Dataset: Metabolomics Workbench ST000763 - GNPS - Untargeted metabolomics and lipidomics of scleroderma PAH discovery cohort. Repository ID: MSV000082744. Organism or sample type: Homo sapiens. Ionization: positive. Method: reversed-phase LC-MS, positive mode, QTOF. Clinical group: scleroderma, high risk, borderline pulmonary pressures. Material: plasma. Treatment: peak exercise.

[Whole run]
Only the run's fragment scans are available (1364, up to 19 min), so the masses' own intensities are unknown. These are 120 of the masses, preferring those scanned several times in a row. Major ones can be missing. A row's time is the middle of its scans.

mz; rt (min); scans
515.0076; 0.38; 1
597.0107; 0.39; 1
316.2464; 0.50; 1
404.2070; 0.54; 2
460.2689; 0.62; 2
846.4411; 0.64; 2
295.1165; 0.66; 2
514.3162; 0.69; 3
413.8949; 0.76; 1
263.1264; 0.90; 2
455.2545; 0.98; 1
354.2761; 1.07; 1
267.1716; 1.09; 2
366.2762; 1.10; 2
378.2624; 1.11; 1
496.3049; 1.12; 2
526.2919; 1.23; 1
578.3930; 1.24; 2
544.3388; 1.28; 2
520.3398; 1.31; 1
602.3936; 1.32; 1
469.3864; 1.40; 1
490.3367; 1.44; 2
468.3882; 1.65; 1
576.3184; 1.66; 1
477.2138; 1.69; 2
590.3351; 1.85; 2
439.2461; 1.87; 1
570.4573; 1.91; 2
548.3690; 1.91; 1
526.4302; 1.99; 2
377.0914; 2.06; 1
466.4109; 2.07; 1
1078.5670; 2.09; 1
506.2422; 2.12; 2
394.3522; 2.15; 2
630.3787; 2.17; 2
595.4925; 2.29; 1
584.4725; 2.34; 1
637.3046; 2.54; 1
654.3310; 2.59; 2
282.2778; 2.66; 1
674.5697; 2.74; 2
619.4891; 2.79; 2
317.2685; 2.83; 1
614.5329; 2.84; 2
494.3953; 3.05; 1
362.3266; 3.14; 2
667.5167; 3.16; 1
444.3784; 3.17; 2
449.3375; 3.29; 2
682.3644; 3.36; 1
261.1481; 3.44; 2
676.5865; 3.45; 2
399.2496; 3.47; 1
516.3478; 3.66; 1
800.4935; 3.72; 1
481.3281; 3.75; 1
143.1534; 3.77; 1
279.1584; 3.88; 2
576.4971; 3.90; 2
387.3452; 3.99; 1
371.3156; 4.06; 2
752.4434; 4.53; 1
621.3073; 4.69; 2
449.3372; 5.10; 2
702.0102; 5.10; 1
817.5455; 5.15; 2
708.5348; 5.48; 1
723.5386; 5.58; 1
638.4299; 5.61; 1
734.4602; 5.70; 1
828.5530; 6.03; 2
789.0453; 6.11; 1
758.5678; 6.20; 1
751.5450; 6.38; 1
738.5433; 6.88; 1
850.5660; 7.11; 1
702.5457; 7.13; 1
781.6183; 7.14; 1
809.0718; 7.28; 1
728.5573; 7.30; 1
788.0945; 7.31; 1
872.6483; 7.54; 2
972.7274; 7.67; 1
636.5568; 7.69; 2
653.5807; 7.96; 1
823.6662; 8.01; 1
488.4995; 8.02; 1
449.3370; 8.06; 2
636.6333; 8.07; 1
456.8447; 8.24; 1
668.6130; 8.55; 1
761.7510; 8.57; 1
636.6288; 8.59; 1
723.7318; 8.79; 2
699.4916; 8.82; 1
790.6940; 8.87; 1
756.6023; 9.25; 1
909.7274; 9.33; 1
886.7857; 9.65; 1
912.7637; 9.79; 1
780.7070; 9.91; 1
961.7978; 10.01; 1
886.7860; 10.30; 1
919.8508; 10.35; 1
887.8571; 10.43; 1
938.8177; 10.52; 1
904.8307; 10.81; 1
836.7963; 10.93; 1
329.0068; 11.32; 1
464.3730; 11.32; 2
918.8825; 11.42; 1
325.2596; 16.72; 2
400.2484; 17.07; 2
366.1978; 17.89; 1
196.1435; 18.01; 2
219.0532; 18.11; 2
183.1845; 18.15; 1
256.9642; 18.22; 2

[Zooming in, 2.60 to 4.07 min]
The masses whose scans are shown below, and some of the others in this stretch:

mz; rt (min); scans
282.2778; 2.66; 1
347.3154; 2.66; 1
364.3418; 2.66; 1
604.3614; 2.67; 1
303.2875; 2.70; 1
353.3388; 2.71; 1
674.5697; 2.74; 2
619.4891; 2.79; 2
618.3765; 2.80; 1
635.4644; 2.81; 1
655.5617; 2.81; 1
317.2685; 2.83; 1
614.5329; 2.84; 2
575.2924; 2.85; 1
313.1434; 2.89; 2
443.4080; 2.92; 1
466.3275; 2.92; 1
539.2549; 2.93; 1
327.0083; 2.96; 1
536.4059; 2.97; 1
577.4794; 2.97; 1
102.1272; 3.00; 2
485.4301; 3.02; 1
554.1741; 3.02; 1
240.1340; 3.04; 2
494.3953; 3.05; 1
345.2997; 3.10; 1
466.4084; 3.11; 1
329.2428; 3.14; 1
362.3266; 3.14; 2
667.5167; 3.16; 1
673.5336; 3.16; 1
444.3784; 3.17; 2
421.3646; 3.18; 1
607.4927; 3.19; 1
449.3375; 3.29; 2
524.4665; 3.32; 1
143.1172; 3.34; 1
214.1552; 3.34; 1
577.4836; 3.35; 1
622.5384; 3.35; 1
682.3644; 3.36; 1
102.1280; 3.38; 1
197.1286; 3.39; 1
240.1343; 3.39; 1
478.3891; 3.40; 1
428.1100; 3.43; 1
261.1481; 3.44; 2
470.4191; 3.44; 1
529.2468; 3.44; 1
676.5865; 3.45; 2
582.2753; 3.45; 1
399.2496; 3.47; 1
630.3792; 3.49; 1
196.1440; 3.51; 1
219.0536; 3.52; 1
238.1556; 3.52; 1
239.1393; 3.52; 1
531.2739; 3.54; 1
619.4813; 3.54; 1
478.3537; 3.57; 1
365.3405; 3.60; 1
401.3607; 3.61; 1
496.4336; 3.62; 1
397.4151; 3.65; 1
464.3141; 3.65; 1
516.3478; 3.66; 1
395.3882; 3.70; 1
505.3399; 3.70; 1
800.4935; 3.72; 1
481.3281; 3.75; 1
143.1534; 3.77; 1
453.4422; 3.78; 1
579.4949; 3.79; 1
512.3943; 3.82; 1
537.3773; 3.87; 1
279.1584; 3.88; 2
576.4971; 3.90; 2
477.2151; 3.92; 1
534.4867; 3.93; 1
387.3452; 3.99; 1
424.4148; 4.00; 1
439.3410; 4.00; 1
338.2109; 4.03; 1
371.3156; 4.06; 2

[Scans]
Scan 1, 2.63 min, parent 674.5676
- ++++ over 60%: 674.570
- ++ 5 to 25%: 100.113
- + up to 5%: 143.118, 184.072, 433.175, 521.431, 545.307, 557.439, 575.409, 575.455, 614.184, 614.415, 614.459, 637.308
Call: Best ion formula, uncertain: C42H76NO5+. This scan alone may not settle the call.
Peak formulas, by exact mass: 674.570 C42H76NO5+ precursor | 575.455 C35H61NO5+• | 100.113 C6H14N+

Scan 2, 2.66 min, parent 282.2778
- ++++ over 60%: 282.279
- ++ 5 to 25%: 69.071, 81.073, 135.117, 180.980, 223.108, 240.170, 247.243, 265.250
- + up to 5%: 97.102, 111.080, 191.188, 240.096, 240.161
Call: Ion C18H36NO+, likely [M+H]+ of C18H35NO; structure open.

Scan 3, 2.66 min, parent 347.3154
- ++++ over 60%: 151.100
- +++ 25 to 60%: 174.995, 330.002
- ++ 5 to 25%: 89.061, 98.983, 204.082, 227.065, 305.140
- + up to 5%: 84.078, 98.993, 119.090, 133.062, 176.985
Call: Composition C20H43O4+; not identified further. Another ion of the same compound would help confirm this.

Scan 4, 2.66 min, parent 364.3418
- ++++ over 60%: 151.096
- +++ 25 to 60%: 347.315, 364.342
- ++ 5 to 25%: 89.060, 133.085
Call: Likely 2-[2-(2-tetradecoxyethoxy)ethoxy]ethanol, CCCCCCCCCCCCCCOCCOCCOCCO or a close isomer (C20H42O4, [M+NH4]+).
Peak formulas, by exact mass: 364.342 C20H46NO4+ precursor | 347.315 C20H43O4+ loss of NH3 | 151.096 C6H15O4+

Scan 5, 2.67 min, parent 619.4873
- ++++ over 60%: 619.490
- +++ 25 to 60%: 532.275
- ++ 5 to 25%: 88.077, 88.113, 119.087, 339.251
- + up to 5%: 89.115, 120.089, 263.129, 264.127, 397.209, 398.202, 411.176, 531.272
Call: Best ion formula, uncertain: C36H68NaO6+. Another ion of the same compound would help confirm this.

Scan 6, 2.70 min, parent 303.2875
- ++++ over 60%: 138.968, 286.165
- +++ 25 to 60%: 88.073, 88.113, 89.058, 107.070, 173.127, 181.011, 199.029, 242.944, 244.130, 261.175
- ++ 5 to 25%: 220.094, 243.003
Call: Small ions: 107.070 C4H11O3+, 88.113 C5H14N+. Formula: undetermined. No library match.

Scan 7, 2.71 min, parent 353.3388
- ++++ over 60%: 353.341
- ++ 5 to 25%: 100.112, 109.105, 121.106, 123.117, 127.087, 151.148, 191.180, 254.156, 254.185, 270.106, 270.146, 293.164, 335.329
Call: Precursor loses H2O to 335.329. Small ions: 151.148 C11H19+, 123.117 C9H15+, 100.112 C6H14N+. Formula: undetermined. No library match.

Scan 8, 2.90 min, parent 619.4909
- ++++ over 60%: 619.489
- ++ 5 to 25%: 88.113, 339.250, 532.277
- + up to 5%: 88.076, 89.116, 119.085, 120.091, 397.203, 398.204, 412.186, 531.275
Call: Small ions: 119.085 C9H11+, 88.113 C5H14N+, 88.076 C4H10NO+. Formula: undetermined. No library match.

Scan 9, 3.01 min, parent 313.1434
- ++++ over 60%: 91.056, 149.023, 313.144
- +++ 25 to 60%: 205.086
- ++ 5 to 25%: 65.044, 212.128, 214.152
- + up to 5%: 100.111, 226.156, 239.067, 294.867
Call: Likely Benzyl butyl phthalate, CCCCOC(=O)c1ccccc1C(=O)OCc1ccccc1 or a close isomer (C19H20O4, [M+H]+). This scan alone may not settle the call.
Peak formulas, by exact mass: 313.144 C19H21O4+ precursor | 205.086 C12H13O3+ loss of C7H8O | 149.023 C8H5O3+ loss of C11H16O

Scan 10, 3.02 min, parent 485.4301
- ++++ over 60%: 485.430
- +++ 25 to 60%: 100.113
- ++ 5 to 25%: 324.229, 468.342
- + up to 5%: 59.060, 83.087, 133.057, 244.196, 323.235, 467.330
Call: Best ion formula, uncertain: C28H57N2O4+. This scan alone may not settle the call.
Peak formulas, by exact mass: 485.430 C28H57N2O4+ precursor | 100.113 C6H14N+

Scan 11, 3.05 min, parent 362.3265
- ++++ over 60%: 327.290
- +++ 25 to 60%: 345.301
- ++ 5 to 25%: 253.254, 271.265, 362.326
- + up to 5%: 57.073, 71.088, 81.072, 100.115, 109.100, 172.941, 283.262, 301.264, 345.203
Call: Likely the lipid MG 17:0 (C20H40O4, [M+NH4]+).
Peak formulas, by exact mass: 362.326 C20H44NO4+ precursor | 345.301 C20H41O4+ loss of NH3 | 327.290 C20H39O3+ loss of H2O + NH3 | 271.265 C17H35O2+ loss of C3H9NO2 | 253.254 C17H33O+

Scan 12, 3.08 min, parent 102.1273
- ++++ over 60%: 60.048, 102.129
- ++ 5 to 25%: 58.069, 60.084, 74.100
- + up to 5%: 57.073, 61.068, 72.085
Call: Best ion formula, uncertain: C6H16N+.

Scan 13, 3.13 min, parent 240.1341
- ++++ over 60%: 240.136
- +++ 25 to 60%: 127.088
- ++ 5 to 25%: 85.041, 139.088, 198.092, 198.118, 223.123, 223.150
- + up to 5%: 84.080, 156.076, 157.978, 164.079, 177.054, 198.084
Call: Small ions: 156.076 C6H10N3O2+, 127.088 C6H11N2O+, 85.041 C3H5N2O+, 84.080 C5H10N+. Ranked ion formulas (unconfirmed): C11H18N3O3+, score 0.14. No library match.

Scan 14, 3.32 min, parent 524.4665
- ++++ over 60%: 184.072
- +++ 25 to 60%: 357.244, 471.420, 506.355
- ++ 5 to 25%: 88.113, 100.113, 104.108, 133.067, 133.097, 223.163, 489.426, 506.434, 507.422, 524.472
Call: Small ions: 133.097 C5H13N2O2+, 100.113 C6H14N+. Formula: undetermined. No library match.

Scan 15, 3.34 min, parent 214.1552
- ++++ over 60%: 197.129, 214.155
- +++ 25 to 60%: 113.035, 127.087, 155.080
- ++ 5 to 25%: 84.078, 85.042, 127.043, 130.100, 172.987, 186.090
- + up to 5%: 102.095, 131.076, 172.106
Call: Ion C10H20N3O2+, likely [M+H]+ of C10H19N3O2; structure open. This scan alone may not settle the call.
Peak formulas, by exact mass: 214.155 C10H20N3O2+ precursor | 197.129 C10H17N2O2+ loss of NH3 | 127.087 C6H11N2O+ loss of C4H9NO | 113.035 C4H5N2O2+ loss of C6H15N

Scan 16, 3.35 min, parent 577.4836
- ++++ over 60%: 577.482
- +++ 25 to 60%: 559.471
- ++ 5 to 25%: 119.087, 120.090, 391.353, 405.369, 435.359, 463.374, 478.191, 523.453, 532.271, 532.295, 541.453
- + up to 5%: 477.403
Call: Best ion formula, uncertain: C36H65O5+.

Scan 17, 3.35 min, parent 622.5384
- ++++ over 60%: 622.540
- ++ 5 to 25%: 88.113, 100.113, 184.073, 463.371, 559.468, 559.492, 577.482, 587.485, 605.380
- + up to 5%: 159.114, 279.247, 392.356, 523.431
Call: Best ion formula, uncertain: C38H72NO5+. This scan alone may not settle the call.

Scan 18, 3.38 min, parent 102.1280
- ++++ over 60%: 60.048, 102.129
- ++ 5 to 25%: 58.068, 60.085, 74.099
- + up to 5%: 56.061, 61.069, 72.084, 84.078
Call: Best ion formula, uncertain: C6H16N+.

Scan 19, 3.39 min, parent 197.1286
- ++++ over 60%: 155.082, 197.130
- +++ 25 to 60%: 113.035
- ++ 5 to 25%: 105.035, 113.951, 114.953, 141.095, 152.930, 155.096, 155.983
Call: Ion C10H17N2O2+, likely [M+H]+ of C10H16N2O2; structure open.
Peak formulas, by exact mass: 197.130 C10H17N2O2+ precursor | 155.082 C7H11N2O2+ loss of C3H6 | 113.035 C4H5N2O2+ loss of C6H12 | 105.035 C7H5O+

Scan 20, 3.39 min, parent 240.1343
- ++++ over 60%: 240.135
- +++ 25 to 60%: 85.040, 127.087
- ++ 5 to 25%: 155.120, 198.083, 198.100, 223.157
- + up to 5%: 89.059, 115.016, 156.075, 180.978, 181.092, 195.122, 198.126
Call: Small ions: 127.087 C6H11N2O+, 89.059 C4H9O2+, 85.040 C3H5N2O+. Ranked ion formulas (unconfirmed): C11H18N3O3+, score 0.18. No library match.

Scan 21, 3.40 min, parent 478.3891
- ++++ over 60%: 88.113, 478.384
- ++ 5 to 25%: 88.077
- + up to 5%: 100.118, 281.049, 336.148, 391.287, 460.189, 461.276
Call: Ranked ion formulas (unconfirmed): C29H52NO4+, score 0.79. If right, neutral C29H51NO4, [M+H]+. If C29H52NO4+: fragment formulas: 88.113 C5H14N+, 88.077 C4H10NO+. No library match.

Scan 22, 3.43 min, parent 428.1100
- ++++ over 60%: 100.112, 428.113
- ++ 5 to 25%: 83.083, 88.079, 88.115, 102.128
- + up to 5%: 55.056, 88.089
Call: Small ions: 102.128 C6H16N+, 100.112 C6H14N+. Ranked ion formulas (unconfirmed): C19H23ClNO8+, score 0.13. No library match.

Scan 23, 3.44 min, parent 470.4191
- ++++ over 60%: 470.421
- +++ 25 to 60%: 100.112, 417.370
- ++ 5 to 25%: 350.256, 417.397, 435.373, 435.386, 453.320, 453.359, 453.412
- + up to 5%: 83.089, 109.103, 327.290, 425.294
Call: Best ion formula, uncertain: C28H56NO4+.
Peak formulas, by exact mass: 470.421 C28H56NO4+ precursor | 435.386 C28H51O3+ loss of H2O + NH3 | 327.290 C20H39O3+ loss of C8H17NO | 100.112 C6H14N+

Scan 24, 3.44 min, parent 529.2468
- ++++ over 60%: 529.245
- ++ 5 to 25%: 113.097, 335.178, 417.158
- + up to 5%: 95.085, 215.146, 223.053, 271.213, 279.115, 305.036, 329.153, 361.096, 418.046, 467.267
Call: Small ions: 113.097 C7H13O+, 95.085 C7H11+. Formula: undetermined. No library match.

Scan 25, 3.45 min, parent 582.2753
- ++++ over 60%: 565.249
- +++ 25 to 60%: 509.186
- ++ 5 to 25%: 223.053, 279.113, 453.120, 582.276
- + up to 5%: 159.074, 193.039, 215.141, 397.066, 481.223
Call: Best ion formula, uncertain: C29H46NO7P2+.
Peak formulas, by exact mass: 582.276 C29H46NO7P2+ precursor | 565.249 C29H43O7P2+ loss of NH3 | 509.186 C25H35O7P2+ loss of C4H11N | 223.053 C11H12O3P+

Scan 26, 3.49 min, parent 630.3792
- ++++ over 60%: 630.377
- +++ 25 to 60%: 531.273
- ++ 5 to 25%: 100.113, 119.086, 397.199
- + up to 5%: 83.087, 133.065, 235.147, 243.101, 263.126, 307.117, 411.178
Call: Small ions: 119.086 C9H11+, 100.113 C6H14N+. Formula: undetermined. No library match.

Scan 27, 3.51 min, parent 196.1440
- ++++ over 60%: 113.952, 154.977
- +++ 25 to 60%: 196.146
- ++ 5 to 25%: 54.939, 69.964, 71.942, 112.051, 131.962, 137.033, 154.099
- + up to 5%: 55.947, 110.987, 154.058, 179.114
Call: Best ion formula, uncertain: C10H18N3O+. Another ion of the same compound would help confirm this. Much of the strong signal is not assigned to this ion.

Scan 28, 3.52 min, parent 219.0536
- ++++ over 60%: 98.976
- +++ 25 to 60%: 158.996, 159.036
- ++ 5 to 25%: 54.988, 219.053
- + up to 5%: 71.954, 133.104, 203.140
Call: Reads as metal adduct ion.

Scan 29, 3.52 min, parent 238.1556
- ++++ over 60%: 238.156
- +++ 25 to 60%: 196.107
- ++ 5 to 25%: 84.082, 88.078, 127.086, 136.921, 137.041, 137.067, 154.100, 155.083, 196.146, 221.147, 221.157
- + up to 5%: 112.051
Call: Best ion formula, uncertain: C12H20N3O2+. This scan alone may not settle the call.

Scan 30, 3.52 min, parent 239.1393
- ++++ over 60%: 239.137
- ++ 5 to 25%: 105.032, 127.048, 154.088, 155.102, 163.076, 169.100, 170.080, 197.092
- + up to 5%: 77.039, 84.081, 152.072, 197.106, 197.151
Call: Precursor loses C3H6 to 197.092. Small ions: 84.081 C5H10N+, 77.039 C6H5+. Often a marker: 84.081 (lysine or pipecolate immonium); isomers are possible. Formula: undetermined. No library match.

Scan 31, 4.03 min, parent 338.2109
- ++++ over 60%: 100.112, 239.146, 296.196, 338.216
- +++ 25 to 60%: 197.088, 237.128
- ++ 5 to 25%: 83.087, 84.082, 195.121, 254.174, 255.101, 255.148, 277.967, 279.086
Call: Small ions: 100.112 C6H14N+, 84.082 C5H10N+, 83.087 C6H11+. Often a marker: 84.082 (lysine or pipecolate immonium); isomers are possible. Formula: undetermined. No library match.

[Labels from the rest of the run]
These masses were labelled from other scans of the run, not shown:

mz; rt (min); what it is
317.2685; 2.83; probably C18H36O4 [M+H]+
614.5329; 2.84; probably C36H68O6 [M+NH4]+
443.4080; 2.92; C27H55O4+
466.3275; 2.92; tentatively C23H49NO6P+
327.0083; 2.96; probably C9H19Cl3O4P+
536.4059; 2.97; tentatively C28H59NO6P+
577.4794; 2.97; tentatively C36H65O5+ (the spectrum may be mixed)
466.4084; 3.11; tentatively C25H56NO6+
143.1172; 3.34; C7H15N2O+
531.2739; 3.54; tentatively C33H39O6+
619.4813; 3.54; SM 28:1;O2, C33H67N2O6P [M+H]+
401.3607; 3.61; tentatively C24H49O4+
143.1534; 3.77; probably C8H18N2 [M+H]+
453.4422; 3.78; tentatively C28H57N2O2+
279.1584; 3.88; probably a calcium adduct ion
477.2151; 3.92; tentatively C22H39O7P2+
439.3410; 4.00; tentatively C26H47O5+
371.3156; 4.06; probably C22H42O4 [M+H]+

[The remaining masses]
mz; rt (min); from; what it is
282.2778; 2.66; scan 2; probably C18H35NO [M+H]+
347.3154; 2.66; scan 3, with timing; probably [M+H]+ of the molecule that gives 364.3418 (likely 2-[2-(2-tetradecoxyethoxy)ethoxy]ethanol or an isomer), usually a lab contaminant
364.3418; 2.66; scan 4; likely 2-[2-(2-tetradecoxyethoxy)ethoxy]ethanol or an isomer, C20H42O4 [M+NH4]+, usually a lab contaminant
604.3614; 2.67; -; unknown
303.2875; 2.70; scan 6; unknown
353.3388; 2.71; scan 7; unknown
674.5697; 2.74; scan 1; tentatively C42H76NO5+
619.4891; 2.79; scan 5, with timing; probably [M+Na]+ of the molecule that gives 614.5329 (C36H68O6)
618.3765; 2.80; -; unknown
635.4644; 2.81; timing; probably [M+K]+ of the molecule that gives 614.5329 (C36H68O6)
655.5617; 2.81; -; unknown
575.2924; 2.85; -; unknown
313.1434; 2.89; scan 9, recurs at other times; likely Benzyl butyl phthalate or an isomer, C19H20O4 [M+H]+, usually a lab contaminant (perhaps background, or a peak's tail)
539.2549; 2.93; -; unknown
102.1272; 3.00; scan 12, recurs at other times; tentatively C6H16N+ (perhaps background, or a peak's tail)
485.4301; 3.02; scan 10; tentatively C28H57N2O4+
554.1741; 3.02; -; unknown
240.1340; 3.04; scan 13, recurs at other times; unknown (perhaps background, or a peak's tail)
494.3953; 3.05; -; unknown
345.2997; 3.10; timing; probably [M+H]+ of the molecule that gives 362.3266 (likely MG 17:0)
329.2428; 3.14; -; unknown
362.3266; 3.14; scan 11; likely MG 17:0, C20H40O4 [M+NH4]+
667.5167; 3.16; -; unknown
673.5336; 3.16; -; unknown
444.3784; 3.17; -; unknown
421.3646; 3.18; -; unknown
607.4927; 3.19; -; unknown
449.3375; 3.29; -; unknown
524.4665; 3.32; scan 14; unknown
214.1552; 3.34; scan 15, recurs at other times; probably C10H19N3O2 [M+H]+ (perhaps background, or a peak's tail)
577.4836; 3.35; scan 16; tentatively C36H65O5+
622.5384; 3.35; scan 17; tentatively C38H72NO5+
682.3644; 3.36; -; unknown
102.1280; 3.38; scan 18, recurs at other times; tentatively C6H16N+ (perhaps background, or a peak's tail)
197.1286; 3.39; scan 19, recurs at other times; probably C10H16N2O2 [M+H]+ (perhaps background, or a peak's tail)
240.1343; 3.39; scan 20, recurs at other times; unknown (perhaps background, or a peak's tail)
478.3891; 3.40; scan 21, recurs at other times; unknown (perhaps background, or a peak's tail)
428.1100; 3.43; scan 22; unknown
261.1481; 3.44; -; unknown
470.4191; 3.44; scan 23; tentatively C28H56NO4+
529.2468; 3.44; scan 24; unknown
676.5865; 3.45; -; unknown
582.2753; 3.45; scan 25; tentatively C29H46NO7P2+
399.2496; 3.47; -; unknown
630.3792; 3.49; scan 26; unknown
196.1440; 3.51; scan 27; tentatively C10H18N3O+ (the spectrum may be mixed)
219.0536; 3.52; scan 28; probably a metal adduct ion
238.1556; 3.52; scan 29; tentatively C12H20N3O2+
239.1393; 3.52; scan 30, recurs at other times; unknown (perhaps background, or a peak's tail)
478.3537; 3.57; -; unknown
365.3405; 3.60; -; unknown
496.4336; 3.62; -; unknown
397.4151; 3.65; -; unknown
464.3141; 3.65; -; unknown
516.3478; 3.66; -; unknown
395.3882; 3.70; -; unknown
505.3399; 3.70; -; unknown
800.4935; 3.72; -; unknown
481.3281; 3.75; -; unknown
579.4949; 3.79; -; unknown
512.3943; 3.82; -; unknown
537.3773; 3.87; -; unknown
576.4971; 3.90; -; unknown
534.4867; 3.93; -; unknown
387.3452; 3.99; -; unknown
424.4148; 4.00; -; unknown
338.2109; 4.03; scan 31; unknown

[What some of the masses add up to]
- At 2.66 min, 2 masses probably come from one molecule, likely 2-[2-(2-tetradecoxyethoxy)ethoxy]ethanol or an isomer (C20H42O4), usually a lab contaminant: 364.3418 [M+NH4]+ and 347.3154 [M+H]+.
- At 2.84 min, 3 masses probably come from one molecule, C36H68O6: 614.5329 [M+NH4]+, 619.4891 [M+Na]+ and 635.4644 [M+K]+.
- At 3.14 min, 2 masses probably come from one molecule, likely MG 17:0 (C20H40O4): 362.3266 [M+NH4]+ and 345.2997 [M+H]+.